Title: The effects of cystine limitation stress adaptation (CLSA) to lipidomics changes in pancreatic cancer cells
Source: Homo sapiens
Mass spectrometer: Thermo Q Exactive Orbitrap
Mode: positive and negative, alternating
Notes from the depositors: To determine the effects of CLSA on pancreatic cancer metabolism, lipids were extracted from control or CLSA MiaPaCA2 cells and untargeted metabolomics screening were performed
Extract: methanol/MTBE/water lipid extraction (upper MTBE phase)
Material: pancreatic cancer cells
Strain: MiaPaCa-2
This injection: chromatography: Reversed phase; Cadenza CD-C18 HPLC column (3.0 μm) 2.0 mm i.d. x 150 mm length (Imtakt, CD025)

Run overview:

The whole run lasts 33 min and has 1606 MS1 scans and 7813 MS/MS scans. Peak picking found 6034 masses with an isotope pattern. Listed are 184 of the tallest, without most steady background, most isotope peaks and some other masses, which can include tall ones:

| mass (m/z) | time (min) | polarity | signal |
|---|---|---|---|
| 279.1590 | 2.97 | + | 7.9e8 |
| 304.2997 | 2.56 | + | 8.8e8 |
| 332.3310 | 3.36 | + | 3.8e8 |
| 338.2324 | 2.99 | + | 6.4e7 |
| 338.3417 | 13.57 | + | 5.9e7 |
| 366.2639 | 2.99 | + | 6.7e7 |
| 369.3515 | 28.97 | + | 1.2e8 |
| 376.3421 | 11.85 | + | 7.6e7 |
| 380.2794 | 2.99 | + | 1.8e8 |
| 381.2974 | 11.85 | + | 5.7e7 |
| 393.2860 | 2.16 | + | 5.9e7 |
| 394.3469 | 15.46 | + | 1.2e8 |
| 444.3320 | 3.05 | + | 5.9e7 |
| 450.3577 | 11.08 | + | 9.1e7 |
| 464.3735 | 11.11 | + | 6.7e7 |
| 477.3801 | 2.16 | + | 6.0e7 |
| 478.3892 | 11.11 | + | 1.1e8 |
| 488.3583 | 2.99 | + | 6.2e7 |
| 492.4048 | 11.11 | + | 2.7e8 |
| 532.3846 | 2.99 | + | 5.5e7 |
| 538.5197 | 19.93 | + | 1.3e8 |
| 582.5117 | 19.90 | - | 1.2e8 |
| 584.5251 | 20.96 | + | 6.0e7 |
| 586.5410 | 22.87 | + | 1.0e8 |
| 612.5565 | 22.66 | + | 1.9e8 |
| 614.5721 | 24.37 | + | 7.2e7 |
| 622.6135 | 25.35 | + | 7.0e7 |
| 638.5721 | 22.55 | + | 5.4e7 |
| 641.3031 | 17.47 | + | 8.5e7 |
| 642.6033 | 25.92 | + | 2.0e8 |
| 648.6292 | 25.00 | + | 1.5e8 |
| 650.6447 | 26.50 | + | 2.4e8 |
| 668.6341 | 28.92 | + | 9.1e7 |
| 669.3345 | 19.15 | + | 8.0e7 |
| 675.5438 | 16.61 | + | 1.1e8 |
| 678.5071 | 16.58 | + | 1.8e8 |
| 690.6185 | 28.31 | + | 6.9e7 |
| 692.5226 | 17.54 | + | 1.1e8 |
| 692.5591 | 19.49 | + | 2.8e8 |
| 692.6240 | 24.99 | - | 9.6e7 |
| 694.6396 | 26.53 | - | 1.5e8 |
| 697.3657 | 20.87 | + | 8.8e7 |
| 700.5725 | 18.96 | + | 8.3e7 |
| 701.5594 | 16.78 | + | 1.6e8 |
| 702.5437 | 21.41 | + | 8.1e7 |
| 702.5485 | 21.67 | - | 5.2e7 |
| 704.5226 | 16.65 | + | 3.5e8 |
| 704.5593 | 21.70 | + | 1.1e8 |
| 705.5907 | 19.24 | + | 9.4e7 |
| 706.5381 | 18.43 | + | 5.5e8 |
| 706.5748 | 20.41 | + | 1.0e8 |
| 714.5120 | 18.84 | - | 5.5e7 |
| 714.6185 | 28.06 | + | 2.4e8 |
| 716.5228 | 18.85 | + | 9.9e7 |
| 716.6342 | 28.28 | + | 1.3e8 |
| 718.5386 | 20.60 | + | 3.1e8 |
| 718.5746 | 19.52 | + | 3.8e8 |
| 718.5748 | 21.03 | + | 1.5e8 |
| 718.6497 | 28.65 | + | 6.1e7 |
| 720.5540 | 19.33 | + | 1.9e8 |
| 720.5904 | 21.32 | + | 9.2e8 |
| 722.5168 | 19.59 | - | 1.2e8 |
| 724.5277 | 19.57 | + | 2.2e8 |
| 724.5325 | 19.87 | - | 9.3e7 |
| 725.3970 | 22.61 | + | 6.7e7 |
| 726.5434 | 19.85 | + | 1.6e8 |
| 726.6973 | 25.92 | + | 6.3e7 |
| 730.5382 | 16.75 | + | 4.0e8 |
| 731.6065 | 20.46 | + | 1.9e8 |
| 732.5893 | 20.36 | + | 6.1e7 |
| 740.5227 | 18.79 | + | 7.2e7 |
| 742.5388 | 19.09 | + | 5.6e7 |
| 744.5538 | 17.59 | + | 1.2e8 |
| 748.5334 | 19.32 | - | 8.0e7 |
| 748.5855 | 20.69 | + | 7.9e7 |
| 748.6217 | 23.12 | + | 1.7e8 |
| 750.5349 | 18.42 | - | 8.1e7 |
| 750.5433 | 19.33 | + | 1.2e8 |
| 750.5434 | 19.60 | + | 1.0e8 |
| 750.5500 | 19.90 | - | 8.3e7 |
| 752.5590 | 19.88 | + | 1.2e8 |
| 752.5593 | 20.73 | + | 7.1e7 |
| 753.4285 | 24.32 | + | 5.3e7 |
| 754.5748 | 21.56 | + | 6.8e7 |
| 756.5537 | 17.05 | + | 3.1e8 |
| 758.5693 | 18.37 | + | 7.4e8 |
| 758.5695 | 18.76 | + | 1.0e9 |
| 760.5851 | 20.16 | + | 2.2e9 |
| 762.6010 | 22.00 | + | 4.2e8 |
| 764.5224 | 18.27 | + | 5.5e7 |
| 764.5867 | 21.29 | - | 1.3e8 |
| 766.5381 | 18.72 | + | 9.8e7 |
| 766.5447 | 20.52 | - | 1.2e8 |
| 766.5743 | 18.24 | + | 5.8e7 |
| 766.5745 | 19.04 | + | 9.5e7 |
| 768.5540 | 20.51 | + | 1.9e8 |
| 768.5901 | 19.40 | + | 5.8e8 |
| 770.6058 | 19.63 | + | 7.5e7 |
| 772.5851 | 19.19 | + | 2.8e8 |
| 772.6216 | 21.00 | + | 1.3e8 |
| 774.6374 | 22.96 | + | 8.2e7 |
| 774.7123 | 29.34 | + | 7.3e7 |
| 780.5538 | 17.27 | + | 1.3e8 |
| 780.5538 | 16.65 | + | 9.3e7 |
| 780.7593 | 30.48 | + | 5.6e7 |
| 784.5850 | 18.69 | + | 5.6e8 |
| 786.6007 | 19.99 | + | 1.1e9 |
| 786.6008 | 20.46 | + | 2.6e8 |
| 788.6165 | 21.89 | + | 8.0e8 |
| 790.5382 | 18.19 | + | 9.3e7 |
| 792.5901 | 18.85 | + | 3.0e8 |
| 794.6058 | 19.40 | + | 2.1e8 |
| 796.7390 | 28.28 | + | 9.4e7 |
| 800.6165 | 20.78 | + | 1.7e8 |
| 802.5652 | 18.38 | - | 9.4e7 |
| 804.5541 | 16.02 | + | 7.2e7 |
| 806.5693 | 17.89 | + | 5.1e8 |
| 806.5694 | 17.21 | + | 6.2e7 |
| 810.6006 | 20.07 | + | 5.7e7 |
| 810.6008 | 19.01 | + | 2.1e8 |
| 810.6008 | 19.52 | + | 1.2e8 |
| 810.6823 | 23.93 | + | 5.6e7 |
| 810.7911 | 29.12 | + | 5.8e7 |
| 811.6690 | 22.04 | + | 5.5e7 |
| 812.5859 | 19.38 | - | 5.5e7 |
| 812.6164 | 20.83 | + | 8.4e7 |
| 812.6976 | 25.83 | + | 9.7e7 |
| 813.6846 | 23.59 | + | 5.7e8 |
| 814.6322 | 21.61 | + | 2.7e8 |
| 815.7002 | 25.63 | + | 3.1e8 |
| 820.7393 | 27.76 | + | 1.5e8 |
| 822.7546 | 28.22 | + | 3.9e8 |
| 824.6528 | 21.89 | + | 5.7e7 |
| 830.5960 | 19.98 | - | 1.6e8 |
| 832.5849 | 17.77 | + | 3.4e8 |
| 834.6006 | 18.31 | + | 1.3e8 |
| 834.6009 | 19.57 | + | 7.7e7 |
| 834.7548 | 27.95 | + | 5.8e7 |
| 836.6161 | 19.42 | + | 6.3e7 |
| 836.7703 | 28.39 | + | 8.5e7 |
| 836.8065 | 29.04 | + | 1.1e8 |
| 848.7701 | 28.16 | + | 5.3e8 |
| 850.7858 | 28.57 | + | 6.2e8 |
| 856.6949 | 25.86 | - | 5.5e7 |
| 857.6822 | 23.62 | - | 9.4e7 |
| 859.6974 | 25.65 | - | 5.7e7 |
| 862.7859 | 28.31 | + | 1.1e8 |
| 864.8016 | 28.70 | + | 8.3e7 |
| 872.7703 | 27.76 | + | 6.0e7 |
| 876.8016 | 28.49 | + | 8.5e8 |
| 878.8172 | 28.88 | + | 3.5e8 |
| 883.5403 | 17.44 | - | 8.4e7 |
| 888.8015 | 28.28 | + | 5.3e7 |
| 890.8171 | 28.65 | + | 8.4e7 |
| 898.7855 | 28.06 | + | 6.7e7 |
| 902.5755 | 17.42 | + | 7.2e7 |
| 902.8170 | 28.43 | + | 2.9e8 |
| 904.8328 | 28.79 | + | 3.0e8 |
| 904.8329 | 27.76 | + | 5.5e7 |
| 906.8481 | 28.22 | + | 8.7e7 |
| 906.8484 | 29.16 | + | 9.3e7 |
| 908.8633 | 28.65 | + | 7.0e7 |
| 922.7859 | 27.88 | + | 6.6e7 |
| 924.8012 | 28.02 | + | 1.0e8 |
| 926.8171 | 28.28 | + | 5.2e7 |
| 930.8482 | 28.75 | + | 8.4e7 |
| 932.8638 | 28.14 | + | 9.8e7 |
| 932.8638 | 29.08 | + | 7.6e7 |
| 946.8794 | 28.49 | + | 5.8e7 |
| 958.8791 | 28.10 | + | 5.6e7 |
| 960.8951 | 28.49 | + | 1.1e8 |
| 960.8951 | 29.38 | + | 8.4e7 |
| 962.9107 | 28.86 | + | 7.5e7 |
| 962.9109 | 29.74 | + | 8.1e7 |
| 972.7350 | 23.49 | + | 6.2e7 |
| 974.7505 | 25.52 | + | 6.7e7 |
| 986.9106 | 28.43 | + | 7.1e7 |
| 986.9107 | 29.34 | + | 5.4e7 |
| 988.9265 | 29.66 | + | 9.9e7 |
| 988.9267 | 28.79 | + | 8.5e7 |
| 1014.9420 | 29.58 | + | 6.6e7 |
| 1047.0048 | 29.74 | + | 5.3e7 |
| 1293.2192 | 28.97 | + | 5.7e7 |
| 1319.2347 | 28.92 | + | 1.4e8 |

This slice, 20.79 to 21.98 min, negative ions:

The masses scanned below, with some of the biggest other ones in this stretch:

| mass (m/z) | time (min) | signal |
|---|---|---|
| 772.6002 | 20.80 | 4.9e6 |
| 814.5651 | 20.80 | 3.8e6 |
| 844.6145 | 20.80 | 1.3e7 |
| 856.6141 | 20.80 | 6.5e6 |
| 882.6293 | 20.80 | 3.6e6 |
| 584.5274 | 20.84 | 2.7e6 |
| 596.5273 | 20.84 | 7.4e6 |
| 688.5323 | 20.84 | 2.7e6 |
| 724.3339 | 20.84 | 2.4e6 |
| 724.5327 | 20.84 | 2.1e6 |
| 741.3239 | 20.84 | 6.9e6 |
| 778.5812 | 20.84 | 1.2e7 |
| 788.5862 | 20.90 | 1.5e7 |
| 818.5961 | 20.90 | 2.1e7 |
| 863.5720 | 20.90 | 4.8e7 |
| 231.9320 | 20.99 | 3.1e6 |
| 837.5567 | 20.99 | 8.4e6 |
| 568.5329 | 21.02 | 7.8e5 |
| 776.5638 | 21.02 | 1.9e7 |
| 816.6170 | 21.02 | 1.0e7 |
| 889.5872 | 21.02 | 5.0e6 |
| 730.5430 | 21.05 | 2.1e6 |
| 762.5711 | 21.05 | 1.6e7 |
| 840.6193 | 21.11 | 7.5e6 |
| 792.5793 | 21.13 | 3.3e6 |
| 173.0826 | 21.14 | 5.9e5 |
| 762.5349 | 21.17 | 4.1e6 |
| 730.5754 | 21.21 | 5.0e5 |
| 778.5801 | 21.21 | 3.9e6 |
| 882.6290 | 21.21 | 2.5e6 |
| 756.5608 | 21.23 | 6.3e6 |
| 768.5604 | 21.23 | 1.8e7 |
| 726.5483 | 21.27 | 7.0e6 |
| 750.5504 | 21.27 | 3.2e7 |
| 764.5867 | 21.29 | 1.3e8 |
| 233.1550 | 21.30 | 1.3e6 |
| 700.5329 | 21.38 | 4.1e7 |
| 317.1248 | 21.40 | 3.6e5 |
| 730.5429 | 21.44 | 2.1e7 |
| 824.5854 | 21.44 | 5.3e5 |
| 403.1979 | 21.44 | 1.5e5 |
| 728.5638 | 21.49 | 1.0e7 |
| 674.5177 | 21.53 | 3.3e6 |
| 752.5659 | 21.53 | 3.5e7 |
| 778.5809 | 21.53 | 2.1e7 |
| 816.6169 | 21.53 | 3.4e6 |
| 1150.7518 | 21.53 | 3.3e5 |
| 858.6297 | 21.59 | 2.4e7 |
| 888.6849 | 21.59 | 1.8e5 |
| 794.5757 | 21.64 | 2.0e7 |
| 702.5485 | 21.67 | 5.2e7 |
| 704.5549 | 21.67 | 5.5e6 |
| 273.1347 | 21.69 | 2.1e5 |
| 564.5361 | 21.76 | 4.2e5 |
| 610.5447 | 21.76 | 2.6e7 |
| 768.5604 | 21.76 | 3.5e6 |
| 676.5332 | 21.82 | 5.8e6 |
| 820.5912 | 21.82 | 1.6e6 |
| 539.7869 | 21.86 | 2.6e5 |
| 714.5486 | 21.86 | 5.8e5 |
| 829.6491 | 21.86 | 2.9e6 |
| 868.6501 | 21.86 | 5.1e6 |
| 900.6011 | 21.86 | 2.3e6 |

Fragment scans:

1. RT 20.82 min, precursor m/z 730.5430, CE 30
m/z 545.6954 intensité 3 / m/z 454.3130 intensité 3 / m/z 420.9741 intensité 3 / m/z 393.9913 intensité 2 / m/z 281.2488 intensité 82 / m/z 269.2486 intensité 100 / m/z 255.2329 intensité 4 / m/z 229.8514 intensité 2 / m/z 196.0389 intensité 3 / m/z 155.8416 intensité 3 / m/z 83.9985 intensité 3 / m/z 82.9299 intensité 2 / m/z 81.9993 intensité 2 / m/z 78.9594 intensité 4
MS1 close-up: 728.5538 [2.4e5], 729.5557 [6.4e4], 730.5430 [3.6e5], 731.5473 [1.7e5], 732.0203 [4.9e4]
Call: [M-H]- of PE 17:0_18:1, C40H78NO8P (rule-based lipid annotation).
Annotated peaks: 281.2488 C18H33O2- | 269.2486 C17H33O2- | 78.9594 O3P-

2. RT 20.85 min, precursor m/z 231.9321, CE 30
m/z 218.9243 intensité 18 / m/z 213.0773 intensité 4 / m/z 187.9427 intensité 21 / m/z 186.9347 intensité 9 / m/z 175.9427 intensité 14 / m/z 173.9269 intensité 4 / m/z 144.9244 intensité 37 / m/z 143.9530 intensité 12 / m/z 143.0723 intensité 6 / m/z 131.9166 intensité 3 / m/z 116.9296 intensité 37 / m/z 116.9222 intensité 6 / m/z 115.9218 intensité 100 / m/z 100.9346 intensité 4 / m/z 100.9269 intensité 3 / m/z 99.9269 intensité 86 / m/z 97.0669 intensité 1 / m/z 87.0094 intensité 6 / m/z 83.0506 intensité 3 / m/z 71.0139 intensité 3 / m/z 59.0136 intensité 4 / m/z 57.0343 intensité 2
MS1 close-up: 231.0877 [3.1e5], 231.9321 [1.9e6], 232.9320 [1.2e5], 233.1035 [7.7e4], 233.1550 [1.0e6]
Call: Reads as inorganic or metal-containing ion.

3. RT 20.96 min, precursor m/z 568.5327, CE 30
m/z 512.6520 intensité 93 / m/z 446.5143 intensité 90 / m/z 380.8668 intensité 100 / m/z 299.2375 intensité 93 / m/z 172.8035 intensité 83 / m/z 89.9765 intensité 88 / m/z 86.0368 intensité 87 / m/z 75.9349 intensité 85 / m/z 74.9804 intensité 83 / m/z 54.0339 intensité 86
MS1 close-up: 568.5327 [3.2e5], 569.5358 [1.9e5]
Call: Reads as inorganic or metal-containing ion.

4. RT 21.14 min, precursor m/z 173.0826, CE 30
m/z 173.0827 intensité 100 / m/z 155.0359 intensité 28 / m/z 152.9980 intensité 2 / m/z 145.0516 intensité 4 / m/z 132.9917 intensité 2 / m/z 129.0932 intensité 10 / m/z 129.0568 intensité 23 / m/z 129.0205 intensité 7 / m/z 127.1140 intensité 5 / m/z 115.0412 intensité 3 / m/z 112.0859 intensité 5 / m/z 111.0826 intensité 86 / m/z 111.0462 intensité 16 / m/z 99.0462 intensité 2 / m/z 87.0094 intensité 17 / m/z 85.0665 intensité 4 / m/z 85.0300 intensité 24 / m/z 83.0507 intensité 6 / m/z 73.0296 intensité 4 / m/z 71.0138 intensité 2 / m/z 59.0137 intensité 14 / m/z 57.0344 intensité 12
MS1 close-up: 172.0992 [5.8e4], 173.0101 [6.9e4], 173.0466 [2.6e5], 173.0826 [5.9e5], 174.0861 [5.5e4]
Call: Ion C8H13O4-, likely [M-H]- of C8H14O4; structure open.
Annotated peaks: 173.0827 C8H13O4- (precursor) | 145.0516 C6H9O4- (C2H4 lost) | 129.0932 C7H13O2- (CO2 lost) | 129.0568 C6H9O3- (C2H4O lost) | 111.0826 C7H11O- (CH2O3 lost) | 111.0462 C6H7O2- (C2H6O2 lost) | 87.0094 C3H3O3- (C5H10O lost) | 85.0665 C5H9O- (C3H4O3 lost) | 85.0300 C4H5O2- (C4H8O2 lost) | 83.0507 C5H7O- (C3H6O3 lost) | 73.0296 C3H5O2- | 59.0137 C2H3O2- | 57.0344 C3H5O-

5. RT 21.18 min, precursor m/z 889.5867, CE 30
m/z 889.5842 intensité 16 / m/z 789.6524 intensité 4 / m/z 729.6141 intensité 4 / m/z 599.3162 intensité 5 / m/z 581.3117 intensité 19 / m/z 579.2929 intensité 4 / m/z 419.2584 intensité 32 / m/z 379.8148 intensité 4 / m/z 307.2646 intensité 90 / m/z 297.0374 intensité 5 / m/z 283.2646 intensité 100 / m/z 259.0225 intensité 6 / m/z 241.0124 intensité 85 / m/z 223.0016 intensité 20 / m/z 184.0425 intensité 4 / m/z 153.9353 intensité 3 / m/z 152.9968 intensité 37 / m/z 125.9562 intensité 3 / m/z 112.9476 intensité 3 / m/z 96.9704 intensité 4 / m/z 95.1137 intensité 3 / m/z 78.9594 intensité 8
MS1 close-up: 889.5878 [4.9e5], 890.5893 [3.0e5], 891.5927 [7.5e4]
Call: Ion C47H86O13P-, likely [M-H]- of C47H87O13P; structure open.
Annotated peaks: 889.5842 C47H86O13P- (precursor) | 581.3117 C27H50O11P- | 579.2929 C27H48O11P- | 307.2646 C20H35O2- | 297.0374 C9H14O9P- | 283.2646 C18H35O2- | 259.0225 C6H12O9P- | 241.0124 C6H10O8P- | 223.0016 C6H8O7P- | 152.9968 C3H6O5P- | 78.9594 O3P-

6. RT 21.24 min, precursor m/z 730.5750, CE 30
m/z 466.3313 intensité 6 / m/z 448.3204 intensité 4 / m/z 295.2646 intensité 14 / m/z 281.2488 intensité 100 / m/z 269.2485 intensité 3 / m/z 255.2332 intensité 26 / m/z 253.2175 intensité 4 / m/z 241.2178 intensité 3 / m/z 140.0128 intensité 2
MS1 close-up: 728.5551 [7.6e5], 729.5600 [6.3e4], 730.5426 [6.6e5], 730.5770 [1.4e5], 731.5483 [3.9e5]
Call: Lipid PE O-36:1 (C41H82NO7P, [M-H]-); chains and positions are not fixed.
Annotated peaks: 466.3313 C23H49NO6P- | 295.2646 C19H35O2- | 281.2488 C18H33O2- | 255.2332 C16H31O2- | 253.2175 C16H29O2-

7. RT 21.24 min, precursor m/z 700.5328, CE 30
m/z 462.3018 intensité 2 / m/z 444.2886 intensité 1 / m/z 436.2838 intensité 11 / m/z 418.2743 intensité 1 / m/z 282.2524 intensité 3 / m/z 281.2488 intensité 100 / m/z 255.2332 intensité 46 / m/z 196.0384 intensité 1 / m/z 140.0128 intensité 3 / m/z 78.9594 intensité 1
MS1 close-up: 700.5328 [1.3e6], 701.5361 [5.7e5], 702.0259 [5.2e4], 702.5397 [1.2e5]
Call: Ion C39H75NO7P-, likely [M-H]- of C39H76NO7P; structure open. Class: Glycerophospholipids.
Annotated peaks: 436.2838 C21H43NO6P- | 281.2488 C18H33O2- | 255.2332 C16H31O2-

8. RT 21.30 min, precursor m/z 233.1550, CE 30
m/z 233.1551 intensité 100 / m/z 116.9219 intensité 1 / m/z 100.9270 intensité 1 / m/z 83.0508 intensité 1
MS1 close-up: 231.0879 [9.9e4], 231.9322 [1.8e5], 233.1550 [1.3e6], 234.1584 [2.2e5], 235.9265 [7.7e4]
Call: The ion is C15H21O2-.

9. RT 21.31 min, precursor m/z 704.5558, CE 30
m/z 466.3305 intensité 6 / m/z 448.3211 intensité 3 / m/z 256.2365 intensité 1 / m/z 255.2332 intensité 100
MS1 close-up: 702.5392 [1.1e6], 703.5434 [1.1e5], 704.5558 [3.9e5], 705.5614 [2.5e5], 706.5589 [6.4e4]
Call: Ion C39H79NO7P-, likely [M-H]- of C39H80NO7P; structure open.
Annotated peaks: 466.3305 C23H49NO6P- | 255.2332 C16H31O2-

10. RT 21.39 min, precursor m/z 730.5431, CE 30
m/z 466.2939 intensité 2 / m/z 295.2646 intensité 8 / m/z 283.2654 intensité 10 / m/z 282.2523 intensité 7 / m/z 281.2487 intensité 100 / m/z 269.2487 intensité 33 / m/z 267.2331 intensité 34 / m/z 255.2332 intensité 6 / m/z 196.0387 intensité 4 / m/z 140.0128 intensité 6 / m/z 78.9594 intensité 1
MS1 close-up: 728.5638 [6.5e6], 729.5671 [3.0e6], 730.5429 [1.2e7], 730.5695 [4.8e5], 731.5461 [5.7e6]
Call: The fragments point to phosphatidylethanolamine: PE 17:0_18:1, C40H78NO8P, [M-H]-.
Annotated peaks: 295.2646 C19H35O2- | 283.2654 C18H35O2- | 281.2487 C18H33O2- | 269.2487 C17H33O2- | 267.2331 C17H31O2- | 255.2332 C16H31O2- | 196.0387 C5H11NO5P- | 140.0128 C2H7NO4P-

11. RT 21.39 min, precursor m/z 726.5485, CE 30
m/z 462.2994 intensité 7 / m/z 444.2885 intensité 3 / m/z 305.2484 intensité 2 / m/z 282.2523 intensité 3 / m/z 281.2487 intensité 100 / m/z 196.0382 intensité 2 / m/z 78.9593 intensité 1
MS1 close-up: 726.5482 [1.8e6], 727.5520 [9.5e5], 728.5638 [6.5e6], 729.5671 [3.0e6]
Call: Lipid PE O-36:3 (C41H78NO7P, [M-H]-); chains and positions are not fixed.
Annotated peaks: 462.2994 C23H45NO6P- | 281.2487 C18H33O2-

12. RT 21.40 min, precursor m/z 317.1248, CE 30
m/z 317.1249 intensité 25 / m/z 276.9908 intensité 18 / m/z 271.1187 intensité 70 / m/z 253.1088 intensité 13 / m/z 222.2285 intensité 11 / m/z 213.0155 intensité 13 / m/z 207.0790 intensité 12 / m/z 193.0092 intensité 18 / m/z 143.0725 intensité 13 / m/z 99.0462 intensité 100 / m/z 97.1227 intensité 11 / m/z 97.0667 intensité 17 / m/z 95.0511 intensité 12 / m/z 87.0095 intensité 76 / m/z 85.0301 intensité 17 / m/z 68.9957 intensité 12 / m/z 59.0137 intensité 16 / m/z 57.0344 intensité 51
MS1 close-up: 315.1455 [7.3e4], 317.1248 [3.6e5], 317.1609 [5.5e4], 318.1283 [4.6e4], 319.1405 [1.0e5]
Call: The ion is C14H21O8-.
Annotated peaks: 317.1249 C14H21O8- (precursor) | 271.1187 C13H19O6- (CH2O2 lost) | 253.1088 C13H17O5- (CH2O2 + H2O lost) | 143.0725 C7H11O3- | 99.0462 C5H7O2- | 97.0667 C6H9O- | 95.0511 C6H7O- | 87.0095 C3H3O3- | 85.0301 C4H5O2- | 59.0137 C2H3O2- | 57.0344 C3H5O-

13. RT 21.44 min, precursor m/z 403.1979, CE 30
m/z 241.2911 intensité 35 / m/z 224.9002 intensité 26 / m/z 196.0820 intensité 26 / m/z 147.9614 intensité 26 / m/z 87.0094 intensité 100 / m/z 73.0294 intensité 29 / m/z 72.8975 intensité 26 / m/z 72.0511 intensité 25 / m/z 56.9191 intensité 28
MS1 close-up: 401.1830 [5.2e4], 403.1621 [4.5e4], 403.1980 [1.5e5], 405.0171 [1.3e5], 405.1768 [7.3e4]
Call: Tentative composition C19H31O9-. Much of the strong signal is not assigned to this ion.

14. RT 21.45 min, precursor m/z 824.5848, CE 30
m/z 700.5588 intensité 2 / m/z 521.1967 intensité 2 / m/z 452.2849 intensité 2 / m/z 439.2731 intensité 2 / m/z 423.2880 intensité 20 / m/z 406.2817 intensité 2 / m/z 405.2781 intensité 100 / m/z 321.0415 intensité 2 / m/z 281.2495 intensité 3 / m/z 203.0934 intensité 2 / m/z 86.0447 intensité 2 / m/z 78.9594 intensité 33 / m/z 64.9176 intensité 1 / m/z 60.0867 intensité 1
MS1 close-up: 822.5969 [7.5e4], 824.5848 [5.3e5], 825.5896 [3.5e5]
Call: The ion is C46H83NO9P-.
Annotated peaks: 423.2880 C21H44O6P- | 405.2781 C21H42O5P- | 78.9594 O3P-

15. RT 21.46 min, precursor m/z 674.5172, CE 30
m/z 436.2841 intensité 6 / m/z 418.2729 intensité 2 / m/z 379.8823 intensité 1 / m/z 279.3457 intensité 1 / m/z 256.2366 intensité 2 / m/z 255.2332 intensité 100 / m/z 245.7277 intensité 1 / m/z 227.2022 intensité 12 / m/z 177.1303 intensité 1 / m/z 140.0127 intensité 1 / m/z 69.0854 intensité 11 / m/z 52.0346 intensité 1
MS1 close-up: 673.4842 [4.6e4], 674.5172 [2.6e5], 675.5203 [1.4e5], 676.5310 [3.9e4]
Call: Ion C37H73NO7P-, likely [M-H]- of C37H74NO7P; structure open. Class: Glycerophospholipids.
Annotated peaks: 436.2841 C21H43NO6P- | 255.2332 C16H31O2- | 227.2022 C14H27O2-

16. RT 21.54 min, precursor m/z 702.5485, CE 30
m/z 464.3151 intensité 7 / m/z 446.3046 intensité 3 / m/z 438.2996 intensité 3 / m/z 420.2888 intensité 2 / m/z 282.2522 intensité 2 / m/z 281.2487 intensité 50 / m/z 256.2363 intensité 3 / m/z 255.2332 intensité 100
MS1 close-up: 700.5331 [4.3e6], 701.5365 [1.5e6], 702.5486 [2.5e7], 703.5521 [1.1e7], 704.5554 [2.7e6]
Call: Ion C39H77NO7P-, likely [M-H]- of C39H78NO7P; structure open.
Annotated peaks: 464.3151 C23H47NO6P- | 281.2487 C18H33O2- | 255.2332 C16H31O2-

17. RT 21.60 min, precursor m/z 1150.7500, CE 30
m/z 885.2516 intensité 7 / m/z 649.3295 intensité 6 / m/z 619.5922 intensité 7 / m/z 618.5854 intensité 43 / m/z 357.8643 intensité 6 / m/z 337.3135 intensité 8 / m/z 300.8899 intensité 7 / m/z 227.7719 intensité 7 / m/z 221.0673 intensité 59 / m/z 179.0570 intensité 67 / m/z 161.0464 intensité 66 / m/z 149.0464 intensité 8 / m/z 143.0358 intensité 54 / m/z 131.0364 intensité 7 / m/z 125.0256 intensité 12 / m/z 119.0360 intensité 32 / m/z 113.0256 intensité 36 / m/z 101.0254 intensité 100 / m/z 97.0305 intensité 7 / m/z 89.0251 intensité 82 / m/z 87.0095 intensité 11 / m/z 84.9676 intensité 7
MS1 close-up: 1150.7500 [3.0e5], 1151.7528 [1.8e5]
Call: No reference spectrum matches. No formula scored well. Low-mass fragments fit 89.0251 C3H5O3-, 87.0095 C3H3O3-.

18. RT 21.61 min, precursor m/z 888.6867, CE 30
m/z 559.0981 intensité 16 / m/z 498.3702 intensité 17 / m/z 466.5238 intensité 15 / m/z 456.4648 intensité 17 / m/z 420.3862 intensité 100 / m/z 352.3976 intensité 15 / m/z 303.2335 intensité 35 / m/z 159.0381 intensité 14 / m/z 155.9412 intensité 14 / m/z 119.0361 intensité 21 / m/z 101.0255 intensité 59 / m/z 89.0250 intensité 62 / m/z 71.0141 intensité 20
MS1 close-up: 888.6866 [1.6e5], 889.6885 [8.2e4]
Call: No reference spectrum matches. No formula scored well. Low-mass fragments fit 89.0250 C3H5O3-, 71.0141 C3H3O2-.

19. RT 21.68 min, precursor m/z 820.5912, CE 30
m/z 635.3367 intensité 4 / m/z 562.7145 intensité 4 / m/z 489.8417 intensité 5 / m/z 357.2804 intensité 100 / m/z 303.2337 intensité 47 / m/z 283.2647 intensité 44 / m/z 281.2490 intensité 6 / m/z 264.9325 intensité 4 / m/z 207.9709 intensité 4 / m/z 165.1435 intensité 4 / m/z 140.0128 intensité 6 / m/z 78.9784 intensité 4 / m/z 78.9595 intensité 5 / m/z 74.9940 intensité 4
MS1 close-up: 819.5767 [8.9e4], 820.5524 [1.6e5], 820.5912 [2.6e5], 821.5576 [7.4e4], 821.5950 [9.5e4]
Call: Ion C47H83NO8P-, likely [M-H]- of C47H84NO8P; structure open. Class: Glycerophospholipids.
Annotated peaks: 357.2804 C24H37O2- | 303.2337 C20H31O2- | 283.2647 C18H35O2- | 281.2490 C18H33O2- | 140.0128 C2H7NO4P- | 78.9595 O3P-

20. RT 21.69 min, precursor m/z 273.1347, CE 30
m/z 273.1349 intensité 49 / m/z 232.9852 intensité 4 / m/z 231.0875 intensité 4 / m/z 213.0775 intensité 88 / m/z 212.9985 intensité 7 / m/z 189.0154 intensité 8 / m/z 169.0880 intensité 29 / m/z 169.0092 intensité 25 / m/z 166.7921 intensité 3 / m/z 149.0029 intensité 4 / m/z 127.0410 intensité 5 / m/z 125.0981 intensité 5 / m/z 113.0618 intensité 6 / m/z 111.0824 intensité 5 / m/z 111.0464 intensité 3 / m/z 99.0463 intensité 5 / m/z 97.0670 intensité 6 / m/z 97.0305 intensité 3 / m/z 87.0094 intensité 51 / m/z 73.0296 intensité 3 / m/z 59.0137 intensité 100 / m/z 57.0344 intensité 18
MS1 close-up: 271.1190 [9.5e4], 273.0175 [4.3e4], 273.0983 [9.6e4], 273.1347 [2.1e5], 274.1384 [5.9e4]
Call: The ion is C13H21O6-.
Annotated peaks: 273.1349 C13H21O6- (precursor) | 213.0775 C10H13O5- (C3H8O lost) | 169.0880 C9H13O3- | 127.0410 C6H7O3- | 125.0981 C8H13O- | 113.0618 C6H9O2- | 111.0824 C7H11O- | 87.0094 C3H3O3- | 59.0137 C2H3O2- | 57.0344 C3H5O-

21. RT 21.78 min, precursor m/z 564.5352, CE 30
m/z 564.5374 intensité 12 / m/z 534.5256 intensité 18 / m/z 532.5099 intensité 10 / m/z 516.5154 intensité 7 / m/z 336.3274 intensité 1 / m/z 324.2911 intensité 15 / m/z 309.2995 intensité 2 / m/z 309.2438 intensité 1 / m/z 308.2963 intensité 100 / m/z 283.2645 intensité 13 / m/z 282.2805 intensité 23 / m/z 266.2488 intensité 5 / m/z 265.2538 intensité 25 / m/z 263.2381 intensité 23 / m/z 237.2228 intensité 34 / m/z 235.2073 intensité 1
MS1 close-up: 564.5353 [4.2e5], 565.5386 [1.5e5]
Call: Cer 36:1;O2, C36H71NO3, [M-H]- (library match).
Annotated peaks: 564.5374 C36H70NO3- (precursor) | 534.5256 C35H68NO2- (CH2O lost) | 532.5099 C35H66NO2- (CH4O lost) | 324.2911 C20H38NO2- | 308.2963 C20H38NO- | 283.2645 C18H35O2- | 282.2805 C18H36NO- | 265.2538 C18H33O- | 263.2381 C18H31O- | 237.2228 C16H29O-

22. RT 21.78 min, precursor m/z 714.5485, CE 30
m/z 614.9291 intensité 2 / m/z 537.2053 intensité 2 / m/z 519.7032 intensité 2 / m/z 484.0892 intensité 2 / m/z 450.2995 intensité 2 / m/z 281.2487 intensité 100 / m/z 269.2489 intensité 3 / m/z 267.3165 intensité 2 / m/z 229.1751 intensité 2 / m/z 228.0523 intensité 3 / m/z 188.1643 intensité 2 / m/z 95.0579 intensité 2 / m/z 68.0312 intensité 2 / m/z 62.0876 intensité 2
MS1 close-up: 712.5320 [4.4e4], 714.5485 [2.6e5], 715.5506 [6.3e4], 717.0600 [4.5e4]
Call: Ion C40H77NO7P-, likely [M-H]- of C40H78NO7P; structure open.
Annotated peaks: 281.2487 C18H33O2-

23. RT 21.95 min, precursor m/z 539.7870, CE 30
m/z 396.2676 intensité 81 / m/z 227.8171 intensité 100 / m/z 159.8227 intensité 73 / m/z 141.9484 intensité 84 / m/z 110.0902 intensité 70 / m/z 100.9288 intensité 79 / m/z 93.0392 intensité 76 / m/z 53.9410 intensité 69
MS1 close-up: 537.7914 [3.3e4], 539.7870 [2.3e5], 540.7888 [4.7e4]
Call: Reads as inorganic or metal-containing ion.

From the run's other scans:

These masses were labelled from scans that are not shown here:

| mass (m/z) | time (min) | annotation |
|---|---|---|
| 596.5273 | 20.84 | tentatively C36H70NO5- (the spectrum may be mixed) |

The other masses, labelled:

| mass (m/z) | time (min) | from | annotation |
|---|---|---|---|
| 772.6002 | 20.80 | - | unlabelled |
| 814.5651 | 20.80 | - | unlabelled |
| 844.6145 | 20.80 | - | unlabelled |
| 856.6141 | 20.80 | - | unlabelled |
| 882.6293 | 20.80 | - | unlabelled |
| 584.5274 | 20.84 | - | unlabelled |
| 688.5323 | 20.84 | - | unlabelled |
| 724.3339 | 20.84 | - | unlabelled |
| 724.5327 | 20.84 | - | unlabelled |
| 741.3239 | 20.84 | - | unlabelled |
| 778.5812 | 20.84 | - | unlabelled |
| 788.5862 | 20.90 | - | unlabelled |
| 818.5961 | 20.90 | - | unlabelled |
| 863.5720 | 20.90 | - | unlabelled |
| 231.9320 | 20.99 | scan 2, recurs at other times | probably an inorganic or metal-containing ion (perhaps background, or a peak's tail) |
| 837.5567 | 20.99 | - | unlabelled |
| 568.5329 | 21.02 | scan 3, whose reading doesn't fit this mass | unlabelled |
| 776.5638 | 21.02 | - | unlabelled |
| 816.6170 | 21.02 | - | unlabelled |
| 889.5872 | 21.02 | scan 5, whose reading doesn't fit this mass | unlabelled |
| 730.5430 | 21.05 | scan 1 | PE 17:0_18:1, C40H78NO8P [M-H]- |
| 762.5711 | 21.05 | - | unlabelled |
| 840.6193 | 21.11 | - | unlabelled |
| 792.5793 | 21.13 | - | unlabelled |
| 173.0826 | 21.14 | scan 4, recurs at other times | probably C8H14O4 [M-H]- (perhaps background, or a peak's tail) |
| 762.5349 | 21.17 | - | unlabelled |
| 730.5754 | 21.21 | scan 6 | PE O-36:1, C41H82NO7P [M-H]- |
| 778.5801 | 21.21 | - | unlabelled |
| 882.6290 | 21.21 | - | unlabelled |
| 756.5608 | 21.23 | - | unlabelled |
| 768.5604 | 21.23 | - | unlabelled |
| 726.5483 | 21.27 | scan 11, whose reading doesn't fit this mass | unlabelled |
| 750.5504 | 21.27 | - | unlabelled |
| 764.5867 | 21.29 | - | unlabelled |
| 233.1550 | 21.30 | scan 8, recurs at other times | probably C15H21O2- (perhaps background, or a peak's tail) |
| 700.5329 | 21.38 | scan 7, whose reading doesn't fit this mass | unlabelled |
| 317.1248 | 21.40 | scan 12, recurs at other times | C14H21O8- (perhaps background, or a peak's tail) |
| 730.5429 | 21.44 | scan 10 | PE 17:0_18:1, C40H78NO8P [M-H]- |
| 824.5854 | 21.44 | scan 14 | C46H83NO9P- |
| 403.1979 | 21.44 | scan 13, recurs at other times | tentatively C19H31O9- (the spectrum may be mixed) (perhaps background, or a peak's tail) |
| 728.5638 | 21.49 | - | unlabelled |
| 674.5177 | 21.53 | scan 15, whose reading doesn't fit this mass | unlabelled |
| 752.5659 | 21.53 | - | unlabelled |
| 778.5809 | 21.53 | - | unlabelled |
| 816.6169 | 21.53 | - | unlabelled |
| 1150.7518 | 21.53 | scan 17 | unlabelled |
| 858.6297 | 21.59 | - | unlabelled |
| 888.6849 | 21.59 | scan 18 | unlabelled |
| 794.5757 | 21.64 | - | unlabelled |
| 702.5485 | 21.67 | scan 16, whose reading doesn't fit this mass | unlabelled |
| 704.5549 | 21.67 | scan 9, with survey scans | probably an isotope peak of 702.5485, and not the ion that its scan alone suggests |
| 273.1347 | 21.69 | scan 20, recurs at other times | C13H21O6- (perhaps background, or a peak's tail) |
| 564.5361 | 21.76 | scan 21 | putatively Cer 36:1;O2, C36H71NO3 [M-H]- |
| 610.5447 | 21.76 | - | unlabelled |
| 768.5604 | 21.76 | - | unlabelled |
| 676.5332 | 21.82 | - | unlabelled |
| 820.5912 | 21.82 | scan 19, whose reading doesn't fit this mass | unlabelled |
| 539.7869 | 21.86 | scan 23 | probably an inorganic or metal-containing ion |
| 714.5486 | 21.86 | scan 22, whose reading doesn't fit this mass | unlabelled |
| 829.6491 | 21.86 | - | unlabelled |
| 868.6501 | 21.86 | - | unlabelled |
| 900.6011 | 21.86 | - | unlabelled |